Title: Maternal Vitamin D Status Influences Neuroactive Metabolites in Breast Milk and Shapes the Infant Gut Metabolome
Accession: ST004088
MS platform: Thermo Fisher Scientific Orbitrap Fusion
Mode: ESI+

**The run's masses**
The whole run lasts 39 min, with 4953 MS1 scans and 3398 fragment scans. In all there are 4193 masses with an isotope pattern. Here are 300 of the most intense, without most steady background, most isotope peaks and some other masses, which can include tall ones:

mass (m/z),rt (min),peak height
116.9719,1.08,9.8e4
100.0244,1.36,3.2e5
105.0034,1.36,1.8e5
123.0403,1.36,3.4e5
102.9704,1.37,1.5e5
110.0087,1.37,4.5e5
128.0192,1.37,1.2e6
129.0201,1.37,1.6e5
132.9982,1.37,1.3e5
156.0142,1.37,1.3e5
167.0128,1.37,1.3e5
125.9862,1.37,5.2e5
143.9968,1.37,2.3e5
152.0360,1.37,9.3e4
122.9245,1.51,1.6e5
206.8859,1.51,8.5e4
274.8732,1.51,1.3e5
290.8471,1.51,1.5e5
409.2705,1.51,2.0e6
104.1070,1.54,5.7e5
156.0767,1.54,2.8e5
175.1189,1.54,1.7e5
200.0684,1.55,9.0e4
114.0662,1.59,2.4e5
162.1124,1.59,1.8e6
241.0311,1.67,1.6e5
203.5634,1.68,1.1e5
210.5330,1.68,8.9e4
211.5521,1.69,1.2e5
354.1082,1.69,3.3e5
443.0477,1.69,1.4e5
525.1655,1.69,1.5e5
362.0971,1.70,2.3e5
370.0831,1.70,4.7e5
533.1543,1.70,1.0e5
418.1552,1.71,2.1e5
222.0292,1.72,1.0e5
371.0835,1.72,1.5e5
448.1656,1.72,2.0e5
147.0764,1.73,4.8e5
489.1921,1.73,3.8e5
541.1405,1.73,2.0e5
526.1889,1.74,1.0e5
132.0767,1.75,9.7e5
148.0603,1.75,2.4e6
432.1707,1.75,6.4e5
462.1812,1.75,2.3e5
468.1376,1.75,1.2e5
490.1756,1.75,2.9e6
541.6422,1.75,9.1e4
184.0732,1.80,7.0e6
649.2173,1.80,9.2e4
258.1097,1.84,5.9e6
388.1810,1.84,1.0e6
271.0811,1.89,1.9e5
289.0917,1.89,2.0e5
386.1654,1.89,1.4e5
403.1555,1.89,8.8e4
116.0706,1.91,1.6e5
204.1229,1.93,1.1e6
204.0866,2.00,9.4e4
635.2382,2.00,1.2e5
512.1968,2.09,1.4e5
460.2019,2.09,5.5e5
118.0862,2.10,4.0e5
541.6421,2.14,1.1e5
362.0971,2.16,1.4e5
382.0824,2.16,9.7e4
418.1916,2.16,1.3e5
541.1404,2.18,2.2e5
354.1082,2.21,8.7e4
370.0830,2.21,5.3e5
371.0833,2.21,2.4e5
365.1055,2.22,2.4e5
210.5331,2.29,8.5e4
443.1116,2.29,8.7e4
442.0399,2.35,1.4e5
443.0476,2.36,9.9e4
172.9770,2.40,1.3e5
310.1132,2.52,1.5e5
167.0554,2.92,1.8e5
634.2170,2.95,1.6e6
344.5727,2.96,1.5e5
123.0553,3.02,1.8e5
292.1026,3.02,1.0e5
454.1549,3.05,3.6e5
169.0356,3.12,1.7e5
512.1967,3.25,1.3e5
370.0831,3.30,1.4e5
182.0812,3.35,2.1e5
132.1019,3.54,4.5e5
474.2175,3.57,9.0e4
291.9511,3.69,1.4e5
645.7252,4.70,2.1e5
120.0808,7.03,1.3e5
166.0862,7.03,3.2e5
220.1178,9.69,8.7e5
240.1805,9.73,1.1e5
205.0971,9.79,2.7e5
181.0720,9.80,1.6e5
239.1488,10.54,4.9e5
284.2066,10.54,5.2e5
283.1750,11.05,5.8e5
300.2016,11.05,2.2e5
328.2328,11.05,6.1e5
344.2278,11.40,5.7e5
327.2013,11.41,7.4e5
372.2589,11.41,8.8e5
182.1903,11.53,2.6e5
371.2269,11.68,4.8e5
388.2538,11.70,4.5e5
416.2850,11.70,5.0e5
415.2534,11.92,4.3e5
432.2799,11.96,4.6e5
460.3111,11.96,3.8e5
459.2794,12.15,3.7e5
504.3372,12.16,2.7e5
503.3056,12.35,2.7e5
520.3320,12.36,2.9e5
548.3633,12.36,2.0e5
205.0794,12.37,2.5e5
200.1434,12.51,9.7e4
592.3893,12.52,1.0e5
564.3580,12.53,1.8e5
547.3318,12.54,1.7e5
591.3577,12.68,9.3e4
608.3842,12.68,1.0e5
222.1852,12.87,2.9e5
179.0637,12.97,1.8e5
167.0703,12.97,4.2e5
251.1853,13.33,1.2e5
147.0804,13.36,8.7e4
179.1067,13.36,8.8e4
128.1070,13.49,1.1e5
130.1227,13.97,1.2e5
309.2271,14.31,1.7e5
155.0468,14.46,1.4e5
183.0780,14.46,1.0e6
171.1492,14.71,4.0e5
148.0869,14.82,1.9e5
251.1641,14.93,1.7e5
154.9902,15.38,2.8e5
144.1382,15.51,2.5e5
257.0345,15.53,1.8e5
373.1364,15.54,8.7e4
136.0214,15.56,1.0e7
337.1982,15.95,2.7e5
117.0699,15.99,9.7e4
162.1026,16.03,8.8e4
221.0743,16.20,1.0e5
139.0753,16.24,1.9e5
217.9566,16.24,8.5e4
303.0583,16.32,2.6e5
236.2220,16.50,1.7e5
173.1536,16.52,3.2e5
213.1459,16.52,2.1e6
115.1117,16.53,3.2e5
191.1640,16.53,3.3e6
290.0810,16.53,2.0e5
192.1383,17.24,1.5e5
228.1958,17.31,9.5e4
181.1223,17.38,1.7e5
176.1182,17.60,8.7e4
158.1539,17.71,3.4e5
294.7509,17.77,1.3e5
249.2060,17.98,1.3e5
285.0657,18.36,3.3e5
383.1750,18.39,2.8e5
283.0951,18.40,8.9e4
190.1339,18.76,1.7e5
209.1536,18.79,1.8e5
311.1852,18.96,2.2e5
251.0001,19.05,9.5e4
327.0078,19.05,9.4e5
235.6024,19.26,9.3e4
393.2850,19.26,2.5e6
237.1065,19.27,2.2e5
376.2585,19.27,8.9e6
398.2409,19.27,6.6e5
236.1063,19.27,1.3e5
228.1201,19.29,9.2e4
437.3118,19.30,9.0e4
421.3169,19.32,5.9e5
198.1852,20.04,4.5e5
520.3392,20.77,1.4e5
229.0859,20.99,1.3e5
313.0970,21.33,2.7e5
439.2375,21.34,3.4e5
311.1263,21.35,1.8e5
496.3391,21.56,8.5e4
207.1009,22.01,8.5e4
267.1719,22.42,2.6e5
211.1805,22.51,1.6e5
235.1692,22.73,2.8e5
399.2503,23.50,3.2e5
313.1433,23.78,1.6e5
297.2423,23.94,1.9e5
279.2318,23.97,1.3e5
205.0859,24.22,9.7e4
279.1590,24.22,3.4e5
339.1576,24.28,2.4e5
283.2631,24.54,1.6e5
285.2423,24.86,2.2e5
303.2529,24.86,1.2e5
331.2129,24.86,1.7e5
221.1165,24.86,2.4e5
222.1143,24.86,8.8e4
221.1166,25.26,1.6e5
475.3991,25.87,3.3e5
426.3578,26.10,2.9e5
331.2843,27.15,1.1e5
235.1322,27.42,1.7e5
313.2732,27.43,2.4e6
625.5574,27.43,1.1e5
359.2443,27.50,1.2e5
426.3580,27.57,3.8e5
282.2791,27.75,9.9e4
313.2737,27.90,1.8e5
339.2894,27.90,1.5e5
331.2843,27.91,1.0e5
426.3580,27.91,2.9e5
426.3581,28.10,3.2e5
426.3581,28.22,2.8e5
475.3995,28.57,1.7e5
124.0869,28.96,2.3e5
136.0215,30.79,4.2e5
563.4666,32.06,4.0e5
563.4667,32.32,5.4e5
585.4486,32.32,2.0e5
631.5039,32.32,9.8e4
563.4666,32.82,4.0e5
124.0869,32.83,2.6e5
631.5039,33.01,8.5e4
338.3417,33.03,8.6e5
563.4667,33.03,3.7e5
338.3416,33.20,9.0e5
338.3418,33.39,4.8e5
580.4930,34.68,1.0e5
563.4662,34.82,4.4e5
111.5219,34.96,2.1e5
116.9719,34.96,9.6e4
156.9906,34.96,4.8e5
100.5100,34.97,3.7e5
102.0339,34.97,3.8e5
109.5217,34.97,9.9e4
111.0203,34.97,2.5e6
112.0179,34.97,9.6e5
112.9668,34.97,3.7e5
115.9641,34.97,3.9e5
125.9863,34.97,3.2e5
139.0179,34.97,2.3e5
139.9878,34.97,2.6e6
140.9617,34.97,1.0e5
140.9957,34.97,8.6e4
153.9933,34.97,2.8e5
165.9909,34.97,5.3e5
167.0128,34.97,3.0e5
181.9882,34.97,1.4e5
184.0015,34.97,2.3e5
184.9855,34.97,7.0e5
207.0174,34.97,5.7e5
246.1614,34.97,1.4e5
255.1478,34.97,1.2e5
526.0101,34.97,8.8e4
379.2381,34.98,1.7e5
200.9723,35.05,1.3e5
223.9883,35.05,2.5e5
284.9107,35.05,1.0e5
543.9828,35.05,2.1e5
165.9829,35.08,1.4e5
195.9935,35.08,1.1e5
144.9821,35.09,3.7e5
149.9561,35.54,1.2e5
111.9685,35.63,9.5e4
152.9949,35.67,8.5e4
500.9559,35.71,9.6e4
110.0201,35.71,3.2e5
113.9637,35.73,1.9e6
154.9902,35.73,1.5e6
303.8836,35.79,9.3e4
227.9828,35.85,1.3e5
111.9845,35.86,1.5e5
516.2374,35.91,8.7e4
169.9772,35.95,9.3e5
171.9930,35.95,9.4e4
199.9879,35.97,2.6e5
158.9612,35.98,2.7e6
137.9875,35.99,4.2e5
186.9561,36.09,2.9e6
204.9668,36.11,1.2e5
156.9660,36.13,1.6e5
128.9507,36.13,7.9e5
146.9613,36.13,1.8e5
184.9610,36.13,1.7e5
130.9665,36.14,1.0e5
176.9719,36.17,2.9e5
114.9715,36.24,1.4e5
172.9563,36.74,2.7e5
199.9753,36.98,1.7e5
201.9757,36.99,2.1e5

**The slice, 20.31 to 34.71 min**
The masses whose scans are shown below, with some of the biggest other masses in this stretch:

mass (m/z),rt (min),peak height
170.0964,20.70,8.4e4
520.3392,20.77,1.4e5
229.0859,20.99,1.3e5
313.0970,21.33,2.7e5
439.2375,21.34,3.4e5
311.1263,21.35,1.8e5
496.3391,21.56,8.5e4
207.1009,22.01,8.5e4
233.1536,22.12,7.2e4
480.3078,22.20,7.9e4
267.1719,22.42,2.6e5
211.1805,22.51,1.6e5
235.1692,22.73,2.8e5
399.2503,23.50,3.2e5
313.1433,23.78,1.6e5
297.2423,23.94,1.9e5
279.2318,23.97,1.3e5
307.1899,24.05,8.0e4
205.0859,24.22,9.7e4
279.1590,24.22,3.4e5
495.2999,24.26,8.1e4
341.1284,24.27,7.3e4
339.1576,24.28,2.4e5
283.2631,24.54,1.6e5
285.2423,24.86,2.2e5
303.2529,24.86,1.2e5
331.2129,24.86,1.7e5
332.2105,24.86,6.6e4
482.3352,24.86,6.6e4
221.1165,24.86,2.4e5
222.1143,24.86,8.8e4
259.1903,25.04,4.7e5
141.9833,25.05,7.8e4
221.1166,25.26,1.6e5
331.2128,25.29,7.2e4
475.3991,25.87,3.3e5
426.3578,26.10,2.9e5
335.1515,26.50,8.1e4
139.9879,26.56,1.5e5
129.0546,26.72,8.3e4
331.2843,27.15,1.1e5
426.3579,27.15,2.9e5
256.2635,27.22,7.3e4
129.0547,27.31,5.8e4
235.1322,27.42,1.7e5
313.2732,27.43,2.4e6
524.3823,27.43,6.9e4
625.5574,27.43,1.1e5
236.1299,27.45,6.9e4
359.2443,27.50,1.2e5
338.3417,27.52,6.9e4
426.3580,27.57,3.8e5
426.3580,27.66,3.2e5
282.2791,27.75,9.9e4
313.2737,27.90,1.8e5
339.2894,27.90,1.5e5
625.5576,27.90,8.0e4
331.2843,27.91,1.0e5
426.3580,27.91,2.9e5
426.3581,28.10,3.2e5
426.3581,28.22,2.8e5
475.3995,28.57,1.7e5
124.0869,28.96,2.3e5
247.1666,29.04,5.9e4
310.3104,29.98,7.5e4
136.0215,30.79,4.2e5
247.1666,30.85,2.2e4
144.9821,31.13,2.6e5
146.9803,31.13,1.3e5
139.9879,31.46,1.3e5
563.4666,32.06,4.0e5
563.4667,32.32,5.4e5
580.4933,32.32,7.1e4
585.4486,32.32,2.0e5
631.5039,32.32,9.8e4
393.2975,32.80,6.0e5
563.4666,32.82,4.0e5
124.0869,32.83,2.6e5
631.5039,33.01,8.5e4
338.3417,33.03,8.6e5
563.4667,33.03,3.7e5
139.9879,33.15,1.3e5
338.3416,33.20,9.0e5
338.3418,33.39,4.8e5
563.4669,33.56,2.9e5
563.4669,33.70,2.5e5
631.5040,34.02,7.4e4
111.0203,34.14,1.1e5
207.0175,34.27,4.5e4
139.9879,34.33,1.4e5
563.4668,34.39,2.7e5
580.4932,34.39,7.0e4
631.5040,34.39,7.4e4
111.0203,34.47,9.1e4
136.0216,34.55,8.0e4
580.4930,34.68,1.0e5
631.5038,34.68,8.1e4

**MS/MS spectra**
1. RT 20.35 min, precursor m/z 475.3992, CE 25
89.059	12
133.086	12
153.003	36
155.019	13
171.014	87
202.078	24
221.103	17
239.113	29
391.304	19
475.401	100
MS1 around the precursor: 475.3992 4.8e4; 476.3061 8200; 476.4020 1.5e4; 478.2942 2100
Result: Fragments with one fitting formula: 133.086 C6H13O3+, 89.059 C4H9O2+.

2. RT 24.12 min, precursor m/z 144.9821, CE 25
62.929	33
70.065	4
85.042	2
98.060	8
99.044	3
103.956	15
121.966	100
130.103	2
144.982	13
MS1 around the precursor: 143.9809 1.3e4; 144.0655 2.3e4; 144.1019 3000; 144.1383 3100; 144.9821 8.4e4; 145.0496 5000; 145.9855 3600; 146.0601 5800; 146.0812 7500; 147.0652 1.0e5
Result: Reads as inorganic or metal-containing ion.

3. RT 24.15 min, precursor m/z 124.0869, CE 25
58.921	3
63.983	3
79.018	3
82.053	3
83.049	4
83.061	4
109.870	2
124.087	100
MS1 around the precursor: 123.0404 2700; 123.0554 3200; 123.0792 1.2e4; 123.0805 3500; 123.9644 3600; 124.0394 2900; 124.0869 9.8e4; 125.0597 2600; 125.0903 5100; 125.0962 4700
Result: Best ion formula, uncertain: C6H10N3+.

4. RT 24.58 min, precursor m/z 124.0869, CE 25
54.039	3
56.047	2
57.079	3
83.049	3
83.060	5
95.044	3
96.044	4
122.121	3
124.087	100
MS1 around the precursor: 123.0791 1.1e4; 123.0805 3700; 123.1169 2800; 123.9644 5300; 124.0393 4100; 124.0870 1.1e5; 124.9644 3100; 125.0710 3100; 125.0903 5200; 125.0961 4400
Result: Best ion formula, uncertain: C6H10N3+.

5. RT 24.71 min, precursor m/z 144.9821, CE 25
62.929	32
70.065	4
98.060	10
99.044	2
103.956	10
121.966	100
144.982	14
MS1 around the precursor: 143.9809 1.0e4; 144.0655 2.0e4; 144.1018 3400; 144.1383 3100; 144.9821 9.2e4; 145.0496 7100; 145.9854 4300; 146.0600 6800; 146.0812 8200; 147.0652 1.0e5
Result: Reads as inorganic or metal-containing ion.

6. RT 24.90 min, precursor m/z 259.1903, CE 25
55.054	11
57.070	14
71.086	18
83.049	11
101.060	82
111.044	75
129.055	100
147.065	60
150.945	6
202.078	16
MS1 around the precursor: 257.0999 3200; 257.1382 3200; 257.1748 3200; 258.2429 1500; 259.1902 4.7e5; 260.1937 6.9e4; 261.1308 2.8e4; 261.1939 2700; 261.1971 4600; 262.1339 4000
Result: [M+H]+ of C14H26O4; probably Mono(2-ethylhexyl) adipate, CCCCC(CC)COC(=O)CCCCC(=O)O or a near isomer. Likely class: Fatty Acyls.
Annotated peaks:
- 147.065: C6H11O4+
- 129.055: C6H9O3+
- 111.044: C6H7O2+
- 101.060: C5H9O2+
- 83.049: C5H7O+
- 71.086: C5H11+
- 57.070: C4H9+
- 55.054: C4H7+
Structure candidates for C14H26O4 [M+H]+, most likely first:
- Mono(2-ethylhexyl) adipate, CCCCC(CC)COC(=O)CCCCC(=O)O (0.20)
- Diisobutyl adipate, CC(C)COC(=O)CCCCC(=O)OCC(C)C (0.04)
- not listed (0.76)

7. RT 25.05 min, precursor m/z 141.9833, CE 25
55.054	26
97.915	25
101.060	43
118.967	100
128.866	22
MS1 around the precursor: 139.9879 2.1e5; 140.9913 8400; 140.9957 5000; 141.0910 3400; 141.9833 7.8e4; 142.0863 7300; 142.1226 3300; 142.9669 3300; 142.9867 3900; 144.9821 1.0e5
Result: Reads as inorganic or metal-containing ion.

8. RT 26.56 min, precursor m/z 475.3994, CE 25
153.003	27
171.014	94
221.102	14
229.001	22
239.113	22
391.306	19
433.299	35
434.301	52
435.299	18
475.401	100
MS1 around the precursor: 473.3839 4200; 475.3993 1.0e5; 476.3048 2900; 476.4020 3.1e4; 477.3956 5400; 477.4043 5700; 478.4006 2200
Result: No annotation.

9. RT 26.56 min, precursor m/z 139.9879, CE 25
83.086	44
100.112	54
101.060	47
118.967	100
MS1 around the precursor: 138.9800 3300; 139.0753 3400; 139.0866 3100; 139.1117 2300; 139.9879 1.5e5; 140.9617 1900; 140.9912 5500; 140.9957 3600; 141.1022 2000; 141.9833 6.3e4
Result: Reads as inorganic or metal-containing ion. A better scan would help confirm this.

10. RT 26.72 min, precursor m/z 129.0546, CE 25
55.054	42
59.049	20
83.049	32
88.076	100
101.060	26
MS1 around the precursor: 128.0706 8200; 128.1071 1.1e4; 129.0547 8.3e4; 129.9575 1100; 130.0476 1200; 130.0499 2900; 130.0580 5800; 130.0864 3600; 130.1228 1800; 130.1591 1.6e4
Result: Ion formula C6H9O3+; adduct and structure open.
Annotated peaks:
- 101.060: C5H9O2+ (CO lost)
- 83.049: C5H7O+ (CH2O2 lost)
- 59.049: C3H7O+ (C3H2O2 lost)
- 55.054: C4H7+ (C2H2O3 lost)
Structure candidates, most likely first:
- adipic acid, O=C(O)CCCCC(=O)O as [M+H-H2O]+ (0.09)
- Oxepane-2,7-dione, O=C1CCCCC(=O)O1 as [M+H]+ (0.04)
- 2-Methylglutaric acid, CC(CCC(=O)O)C(=O)O as [M+H-H2O]+ (0.04)
- Sotolon, CC1=C(O)C(=O)OC1C as [M+H]+ (0.04)
- 3,3-dimethyloxolane-2,5-dione, CC1(C)CC(=O)OC1=O as [M+H]+ (0.04)
- not listed (0.75)

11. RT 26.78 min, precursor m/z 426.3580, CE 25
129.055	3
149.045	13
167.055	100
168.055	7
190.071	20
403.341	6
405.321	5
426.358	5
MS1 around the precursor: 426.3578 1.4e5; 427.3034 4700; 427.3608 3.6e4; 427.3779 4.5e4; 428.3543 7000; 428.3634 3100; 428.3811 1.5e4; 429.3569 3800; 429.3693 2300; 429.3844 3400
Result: Reads as siloxane background ion.

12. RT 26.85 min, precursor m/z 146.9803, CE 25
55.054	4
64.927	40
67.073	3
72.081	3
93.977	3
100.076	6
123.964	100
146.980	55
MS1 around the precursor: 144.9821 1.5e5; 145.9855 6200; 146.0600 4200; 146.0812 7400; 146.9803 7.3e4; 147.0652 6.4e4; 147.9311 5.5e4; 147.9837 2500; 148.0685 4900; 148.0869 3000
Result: Reads as inorganic or metal-containing ion. A better scan would help confirm this.

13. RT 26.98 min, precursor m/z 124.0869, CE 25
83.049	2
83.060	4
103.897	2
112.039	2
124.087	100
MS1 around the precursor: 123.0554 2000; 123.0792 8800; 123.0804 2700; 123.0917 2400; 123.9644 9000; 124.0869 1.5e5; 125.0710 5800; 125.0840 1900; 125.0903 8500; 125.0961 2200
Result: Ion formula C6H10N3+; adduct and structure open.

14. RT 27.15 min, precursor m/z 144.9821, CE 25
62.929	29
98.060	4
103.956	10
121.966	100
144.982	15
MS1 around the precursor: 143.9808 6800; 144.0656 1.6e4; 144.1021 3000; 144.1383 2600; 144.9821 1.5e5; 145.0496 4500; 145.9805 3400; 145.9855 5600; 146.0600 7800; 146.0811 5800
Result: Reads as inorganic or metal-containing ion.

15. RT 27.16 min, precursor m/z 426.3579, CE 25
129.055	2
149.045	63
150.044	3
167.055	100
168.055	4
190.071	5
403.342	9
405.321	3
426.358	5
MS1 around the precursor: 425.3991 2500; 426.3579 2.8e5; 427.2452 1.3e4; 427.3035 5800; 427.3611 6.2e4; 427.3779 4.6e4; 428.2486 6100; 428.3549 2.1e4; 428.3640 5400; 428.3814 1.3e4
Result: Reads as siloxane background ion.

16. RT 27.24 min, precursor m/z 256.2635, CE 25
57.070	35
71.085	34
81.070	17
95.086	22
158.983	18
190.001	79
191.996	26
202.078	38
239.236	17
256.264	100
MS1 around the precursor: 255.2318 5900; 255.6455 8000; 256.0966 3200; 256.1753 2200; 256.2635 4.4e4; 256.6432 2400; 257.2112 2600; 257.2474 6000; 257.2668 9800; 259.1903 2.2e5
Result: Ion formula C16H34NO+; adduct and structure open. A better scan would help confirm this.

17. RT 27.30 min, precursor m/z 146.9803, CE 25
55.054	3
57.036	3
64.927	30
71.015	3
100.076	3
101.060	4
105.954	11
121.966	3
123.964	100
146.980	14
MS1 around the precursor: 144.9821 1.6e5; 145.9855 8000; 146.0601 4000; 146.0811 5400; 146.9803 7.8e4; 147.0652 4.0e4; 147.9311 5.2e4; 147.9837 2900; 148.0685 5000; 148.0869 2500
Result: Likely magnesium adduct ion: MgC2H4N2O2Cl+.

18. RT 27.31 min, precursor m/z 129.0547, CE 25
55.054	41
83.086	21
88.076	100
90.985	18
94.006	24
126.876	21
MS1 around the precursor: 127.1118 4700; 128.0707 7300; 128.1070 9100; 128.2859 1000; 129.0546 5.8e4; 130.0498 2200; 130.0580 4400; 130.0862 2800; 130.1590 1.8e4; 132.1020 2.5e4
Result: Best ion formula, uncertain: C6H9O3+. Much of the strong signal is not assigned to this ion.

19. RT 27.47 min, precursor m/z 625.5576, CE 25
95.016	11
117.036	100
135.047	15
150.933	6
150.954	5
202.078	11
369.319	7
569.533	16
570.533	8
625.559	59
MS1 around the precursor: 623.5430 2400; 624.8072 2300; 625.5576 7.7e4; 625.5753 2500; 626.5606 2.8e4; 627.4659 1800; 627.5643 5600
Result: Ranked ion formulas (unconfirmed): C39H77O3S+ 0.31.

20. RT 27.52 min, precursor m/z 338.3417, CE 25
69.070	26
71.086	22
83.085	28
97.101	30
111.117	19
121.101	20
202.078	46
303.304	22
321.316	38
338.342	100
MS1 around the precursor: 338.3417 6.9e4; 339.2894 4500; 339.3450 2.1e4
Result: Ion formula C22H44NO+; adduct and structure open. Likely class: Fatty Acyls.
Annotated peaks:
- 338.342: C22H44NO+ precursor
- 321.316: C22H41O+ (NH3 lost)
- 303.304: C22H39+ (H2O + NH3 lost)
- 121.101: C9H13+
- 111.117: C8H15+
- 97.101: C7H13+
- 83.085: C6H11+
- 71.086: C5H11+
- 69.070: C5H9+

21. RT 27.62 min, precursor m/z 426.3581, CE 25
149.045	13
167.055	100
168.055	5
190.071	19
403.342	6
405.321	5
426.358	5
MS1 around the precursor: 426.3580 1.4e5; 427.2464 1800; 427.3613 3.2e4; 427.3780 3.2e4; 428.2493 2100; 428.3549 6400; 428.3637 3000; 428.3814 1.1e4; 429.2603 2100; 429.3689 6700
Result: Reads as siloxane background ion.

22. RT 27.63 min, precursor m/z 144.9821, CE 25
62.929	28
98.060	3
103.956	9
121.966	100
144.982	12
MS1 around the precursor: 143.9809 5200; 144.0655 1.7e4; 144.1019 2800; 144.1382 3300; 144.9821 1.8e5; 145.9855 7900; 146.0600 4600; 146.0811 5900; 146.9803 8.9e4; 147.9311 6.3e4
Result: Reads as inorganic or metal-containing ion.

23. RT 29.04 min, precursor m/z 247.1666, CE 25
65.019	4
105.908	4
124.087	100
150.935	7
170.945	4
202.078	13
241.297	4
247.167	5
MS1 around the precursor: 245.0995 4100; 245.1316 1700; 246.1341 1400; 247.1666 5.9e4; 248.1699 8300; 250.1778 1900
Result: Possibly a dimer of the ion at 124.087. Fragments with one fitting formula: 124.087 C6H10N3+. Ranked ion formulas (unconfirmed): C12H19N6+ 0.13.

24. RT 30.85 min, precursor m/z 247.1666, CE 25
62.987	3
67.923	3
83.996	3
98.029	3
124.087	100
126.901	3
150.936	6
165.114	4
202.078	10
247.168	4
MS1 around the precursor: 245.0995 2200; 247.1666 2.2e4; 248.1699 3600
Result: Possibly a dimer of the ion at 124.087. Fragments with one fitting formula: 124.087 C6H10N3+. Ranked ion formulas (unconfirmed): C12H19N6+ 0.25.

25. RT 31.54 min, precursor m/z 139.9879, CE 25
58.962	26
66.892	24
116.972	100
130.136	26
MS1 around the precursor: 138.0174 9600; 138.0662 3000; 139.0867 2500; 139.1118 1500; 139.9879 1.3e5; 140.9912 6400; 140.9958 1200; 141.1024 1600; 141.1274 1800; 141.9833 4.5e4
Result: Reads as inorganic or metal-containing ion.

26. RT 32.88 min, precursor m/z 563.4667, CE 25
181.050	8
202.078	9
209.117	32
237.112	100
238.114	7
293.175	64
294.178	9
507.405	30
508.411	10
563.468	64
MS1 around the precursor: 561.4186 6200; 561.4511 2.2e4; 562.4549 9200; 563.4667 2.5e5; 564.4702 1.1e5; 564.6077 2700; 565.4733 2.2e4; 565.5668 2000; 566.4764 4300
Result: C35H63O5+; most likely C35H62O5 as [M+H]+. No structure assigned.
Annotated peaks:
- 563.468: C35H63O5+ precursor
- 507.405: C31H55O5+ (C4H8 lost)
- 293.175: C17H25O4+
- 237.112: C13H17O4+
- 209.117: C12H17O3+
- 181.050: C9H9O4+

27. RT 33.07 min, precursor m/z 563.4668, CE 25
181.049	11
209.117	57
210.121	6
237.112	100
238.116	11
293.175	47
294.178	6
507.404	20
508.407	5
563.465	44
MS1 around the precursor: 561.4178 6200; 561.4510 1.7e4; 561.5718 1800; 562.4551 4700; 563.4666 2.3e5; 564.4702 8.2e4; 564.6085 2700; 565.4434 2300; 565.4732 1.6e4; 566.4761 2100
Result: Best ion formula, uncertain: C35H63O5+.
Annotated peaks:
- 563.465: C35H63O5+ precursor
- 507.404: C31H55O5+ (C4H8 lost)
- 293.175: C17H25O4+
- 237.112: C13H17O4+
- 209.117: C12H17O3+
- 181.049: C9H9O4+

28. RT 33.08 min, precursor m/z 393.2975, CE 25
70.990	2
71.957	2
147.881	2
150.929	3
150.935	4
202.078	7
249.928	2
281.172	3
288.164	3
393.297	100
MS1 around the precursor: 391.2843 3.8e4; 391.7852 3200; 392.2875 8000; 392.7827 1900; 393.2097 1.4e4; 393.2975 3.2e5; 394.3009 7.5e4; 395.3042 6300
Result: Ion formula C22H42NaO4+; adduct and structure open. This ion alone may not settle the call.

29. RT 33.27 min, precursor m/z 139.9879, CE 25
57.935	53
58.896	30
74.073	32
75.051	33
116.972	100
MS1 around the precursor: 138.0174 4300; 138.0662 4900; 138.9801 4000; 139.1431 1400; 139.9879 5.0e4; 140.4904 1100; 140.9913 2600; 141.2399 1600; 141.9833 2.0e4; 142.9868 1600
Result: Reads as inorganic or metal-containing ion.

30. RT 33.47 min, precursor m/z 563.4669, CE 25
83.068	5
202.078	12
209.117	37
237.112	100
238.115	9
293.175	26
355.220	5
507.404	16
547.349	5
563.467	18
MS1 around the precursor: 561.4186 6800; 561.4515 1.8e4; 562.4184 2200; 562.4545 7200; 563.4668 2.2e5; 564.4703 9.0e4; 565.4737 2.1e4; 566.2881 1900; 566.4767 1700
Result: Best ion formula, uncertain: C35H63O5+.
Annotated peaks:
- 563.467: C35H63O5+ precursor
- 507.404: C31H55O5+ (C4H8 lost)
- 293.175: C17H25O4+
- 237.112: C13H17O4+
- 209.117: C12H17O3+

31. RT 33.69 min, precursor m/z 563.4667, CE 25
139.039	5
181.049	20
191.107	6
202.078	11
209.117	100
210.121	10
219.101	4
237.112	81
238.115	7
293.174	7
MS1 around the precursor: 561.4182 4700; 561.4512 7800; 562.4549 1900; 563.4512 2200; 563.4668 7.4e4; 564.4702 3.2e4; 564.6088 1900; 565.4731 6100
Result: Best ion formula, uncertain: C35H63O5+.
Annotated peaks:
- 293.174: C17H25O4+
- 237.112: C13H17O4+
- 219.101: C13H15O3+
- 209.117: C12H17O3+
- 191.107: C12H15O2+
- 181.049: C9H9O4+
- 139.039: C7H7O3+

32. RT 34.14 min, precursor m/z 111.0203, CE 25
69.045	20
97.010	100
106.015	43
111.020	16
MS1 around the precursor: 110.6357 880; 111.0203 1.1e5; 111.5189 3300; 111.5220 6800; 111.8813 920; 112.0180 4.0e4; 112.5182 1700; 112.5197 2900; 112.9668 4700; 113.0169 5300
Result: Best ion formula, uncertain: C2H8O3P+. A better scan would help confirm this. Much of the strong signal is not assigned to this ion.

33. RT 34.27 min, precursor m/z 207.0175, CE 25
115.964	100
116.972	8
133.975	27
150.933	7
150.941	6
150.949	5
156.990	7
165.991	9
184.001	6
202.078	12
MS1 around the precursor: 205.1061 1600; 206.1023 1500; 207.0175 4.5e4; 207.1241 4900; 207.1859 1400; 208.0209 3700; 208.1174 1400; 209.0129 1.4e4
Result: Reads as inorganic or metal-containing ion.

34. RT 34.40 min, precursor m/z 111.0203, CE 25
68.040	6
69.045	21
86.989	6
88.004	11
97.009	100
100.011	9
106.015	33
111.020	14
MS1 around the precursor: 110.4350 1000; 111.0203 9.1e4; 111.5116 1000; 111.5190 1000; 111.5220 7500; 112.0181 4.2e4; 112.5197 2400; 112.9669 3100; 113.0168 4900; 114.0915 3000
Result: Best ion formula, uncertain: C2H8O3P+. A better scan would help confirm this. Much of the strong signal is not assigned to this ion.

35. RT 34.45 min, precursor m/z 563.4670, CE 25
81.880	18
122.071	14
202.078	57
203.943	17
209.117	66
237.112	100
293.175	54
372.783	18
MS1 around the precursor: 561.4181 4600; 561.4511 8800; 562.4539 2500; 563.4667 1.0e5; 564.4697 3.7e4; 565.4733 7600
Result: Best ion formula, uncertain: C35H63O5+.
Annotated peaks:
- 293.175: C17H25O4+
- 237.112: C13H17O4+
- 209.117: C12H17O3+

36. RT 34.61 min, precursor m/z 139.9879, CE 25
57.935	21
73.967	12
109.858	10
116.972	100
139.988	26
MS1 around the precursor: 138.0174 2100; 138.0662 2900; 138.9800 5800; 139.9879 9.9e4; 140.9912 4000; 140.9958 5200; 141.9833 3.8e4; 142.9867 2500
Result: Reads as inorganic or metal-containing ion.

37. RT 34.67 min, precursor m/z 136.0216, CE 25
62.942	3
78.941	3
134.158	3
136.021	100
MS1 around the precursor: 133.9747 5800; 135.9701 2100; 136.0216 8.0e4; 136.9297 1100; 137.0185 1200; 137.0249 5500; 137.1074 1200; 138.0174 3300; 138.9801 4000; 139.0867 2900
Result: Best ion formula, uncertain: C7H6NS+.

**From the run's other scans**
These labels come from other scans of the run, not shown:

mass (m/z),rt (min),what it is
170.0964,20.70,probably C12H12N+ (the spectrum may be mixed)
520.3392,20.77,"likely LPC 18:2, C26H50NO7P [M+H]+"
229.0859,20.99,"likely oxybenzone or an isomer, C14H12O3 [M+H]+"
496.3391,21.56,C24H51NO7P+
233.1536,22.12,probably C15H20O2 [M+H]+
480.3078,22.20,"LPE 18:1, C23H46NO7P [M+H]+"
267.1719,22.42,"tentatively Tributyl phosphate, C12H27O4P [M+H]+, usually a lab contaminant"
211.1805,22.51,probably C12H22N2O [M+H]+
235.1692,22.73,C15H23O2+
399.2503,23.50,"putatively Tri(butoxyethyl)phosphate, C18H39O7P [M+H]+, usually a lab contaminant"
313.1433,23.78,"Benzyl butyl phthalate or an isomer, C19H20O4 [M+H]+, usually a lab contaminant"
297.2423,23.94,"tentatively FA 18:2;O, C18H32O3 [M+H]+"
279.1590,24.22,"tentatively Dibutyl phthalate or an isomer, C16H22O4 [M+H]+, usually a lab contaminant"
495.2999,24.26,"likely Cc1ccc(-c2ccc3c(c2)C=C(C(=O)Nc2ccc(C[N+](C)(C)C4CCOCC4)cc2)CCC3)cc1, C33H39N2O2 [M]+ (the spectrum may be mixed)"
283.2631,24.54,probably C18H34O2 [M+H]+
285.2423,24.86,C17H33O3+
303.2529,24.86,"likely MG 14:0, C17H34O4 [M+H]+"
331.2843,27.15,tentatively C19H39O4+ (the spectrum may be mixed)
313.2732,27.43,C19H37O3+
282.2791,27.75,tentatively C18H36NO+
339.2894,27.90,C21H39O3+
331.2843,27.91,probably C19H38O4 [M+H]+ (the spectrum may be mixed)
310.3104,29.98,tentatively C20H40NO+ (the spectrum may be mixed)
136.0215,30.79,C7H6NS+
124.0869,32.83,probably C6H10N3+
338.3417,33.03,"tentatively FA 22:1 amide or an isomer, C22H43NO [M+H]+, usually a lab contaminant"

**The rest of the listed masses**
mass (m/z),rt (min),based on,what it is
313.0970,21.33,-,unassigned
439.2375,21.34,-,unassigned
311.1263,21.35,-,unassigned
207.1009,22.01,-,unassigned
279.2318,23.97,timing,probably [M+H-H2O]+ of the molecule that gives 297.2423 (tentatively FA 18:2;O)
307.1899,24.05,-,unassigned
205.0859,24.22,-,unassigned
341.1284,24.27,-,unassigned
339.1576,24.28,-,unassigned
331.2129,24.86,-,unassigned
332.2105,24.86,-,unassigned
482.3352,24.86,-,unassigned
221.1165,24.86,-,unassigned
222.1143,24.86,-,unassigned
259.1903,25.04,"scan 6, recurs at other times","likely Mono(2-ethylhexyl) adipate or an isomer, C14H26O4 [M+H]+, usually a lab contaminant (perhaps background, or a peak's tail)"
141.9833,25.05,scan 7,probably an inorganic or metal-containing ion
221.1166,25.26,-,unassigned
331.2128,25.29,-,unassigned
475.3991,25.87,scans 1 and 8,unassigned
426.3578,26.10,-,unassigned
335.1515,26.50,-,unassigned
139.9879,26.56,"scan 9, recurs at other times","probably an inorganic or metal-containing ion (perhaps background, or a peak's tail)"
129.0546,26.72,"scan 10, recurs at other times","C6H9O3+ (perhaps background, or a peak's tail)"
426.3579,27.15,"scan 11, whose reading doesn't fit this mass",unassigned
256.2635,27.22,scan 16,probably C16H34NO+
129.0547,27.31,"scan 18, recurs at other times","tentatively C6H9O3+ (the spectrum may be mixed) (perhaps background, or a peak's tail)"
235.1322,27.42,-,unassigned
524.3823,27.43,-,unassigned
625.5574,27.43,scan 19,unassigned
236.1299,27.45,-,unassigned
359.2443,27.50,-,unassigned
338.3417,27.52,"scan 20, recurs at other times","C22H44NO+ (perhaps background, or a peak's tail)"
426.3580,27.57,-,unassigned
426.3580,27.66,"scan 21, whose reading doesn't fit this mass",unassigned
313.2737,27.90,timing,probably [M+H-H2O]+ of the molecule that gives 331.2843 (C19H38O4)
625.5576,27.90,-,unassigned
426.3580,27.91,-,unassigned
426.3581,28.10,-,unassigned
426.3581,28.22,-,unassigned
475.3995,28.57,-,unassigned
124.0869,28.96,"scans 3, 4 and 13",tentatively C6H10N3+
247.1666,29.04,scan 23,unassigned
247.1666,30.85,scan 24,unassigned
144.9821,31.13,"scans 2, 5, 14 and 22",probably an inorganic or metal-containing ion
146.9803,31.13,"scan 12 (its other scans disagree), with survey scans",probably an isotope peak of 144.9821
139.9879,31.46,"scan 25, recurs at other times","probably an inorganic or metal-containing ion (perhaps background, or a peak's tail)"
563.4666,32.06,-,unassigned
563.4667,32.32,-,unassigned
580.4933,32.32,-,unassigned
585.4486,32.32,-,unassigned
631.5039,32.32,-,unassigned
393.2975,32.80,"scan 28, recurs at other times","probably C22H42NaO4+ (perhaps background, or a peak's tail)"
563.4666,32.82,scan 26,probably C35H62O5 [M+H]+
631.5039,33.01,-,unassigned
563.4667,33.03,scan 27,tentatively C35H63O5+
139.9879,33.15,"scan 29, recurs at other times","probably an inorganic or metal-containing ion (perhaps background, or a peak's tail)"
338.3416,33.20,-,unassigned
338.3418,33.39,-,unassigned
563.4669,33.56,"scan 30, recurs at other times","tentatively C35H63O5+ (perhaps background, or a peak's tail)"
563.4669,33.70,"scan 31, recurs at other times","tentatively C35H63O5+ (perhaps background, or a peak's tail)"
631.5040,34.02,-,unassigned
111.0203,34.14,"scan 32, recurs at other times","tentatively C2H8O3P+ (the spectrum may be mixed) (perhaps background, or a peak's tail)"
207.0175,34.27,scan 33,probably an inorganic or metal-containing ion
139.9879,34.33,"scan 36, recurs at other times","probably an inorganic or metal-containing ion (perhaps background, or a peak's tail)"
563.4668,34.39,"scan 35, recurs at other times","tentatively C35H63O5+ (perhaps background, or a peak's tail)"
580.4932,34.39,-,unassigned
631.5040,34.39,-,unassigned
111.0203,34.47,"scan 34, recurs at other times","tentatively C2H8O3P+ (the spectrum may be mixed) (perhaps background, or a peak's tail)"
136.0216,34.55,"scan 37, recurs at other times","tentatively C7H6NS+ (perhaps background, or a peak's tail)"
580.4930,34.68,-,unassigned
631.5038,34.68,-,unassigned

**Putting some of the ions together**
- At 23.94 min, 2 masses probably come from one molecule, tentatively FA 18:2;O (C18H32O3): 297.2423 [M+H]+ and 279.2318 [M+H-H2O]+.
- At 27.91 min, 2 masses probably come from one molecule, C19H38O4: 331.2843 [M+H]+ and 313.2737 [M+H-H2O]+.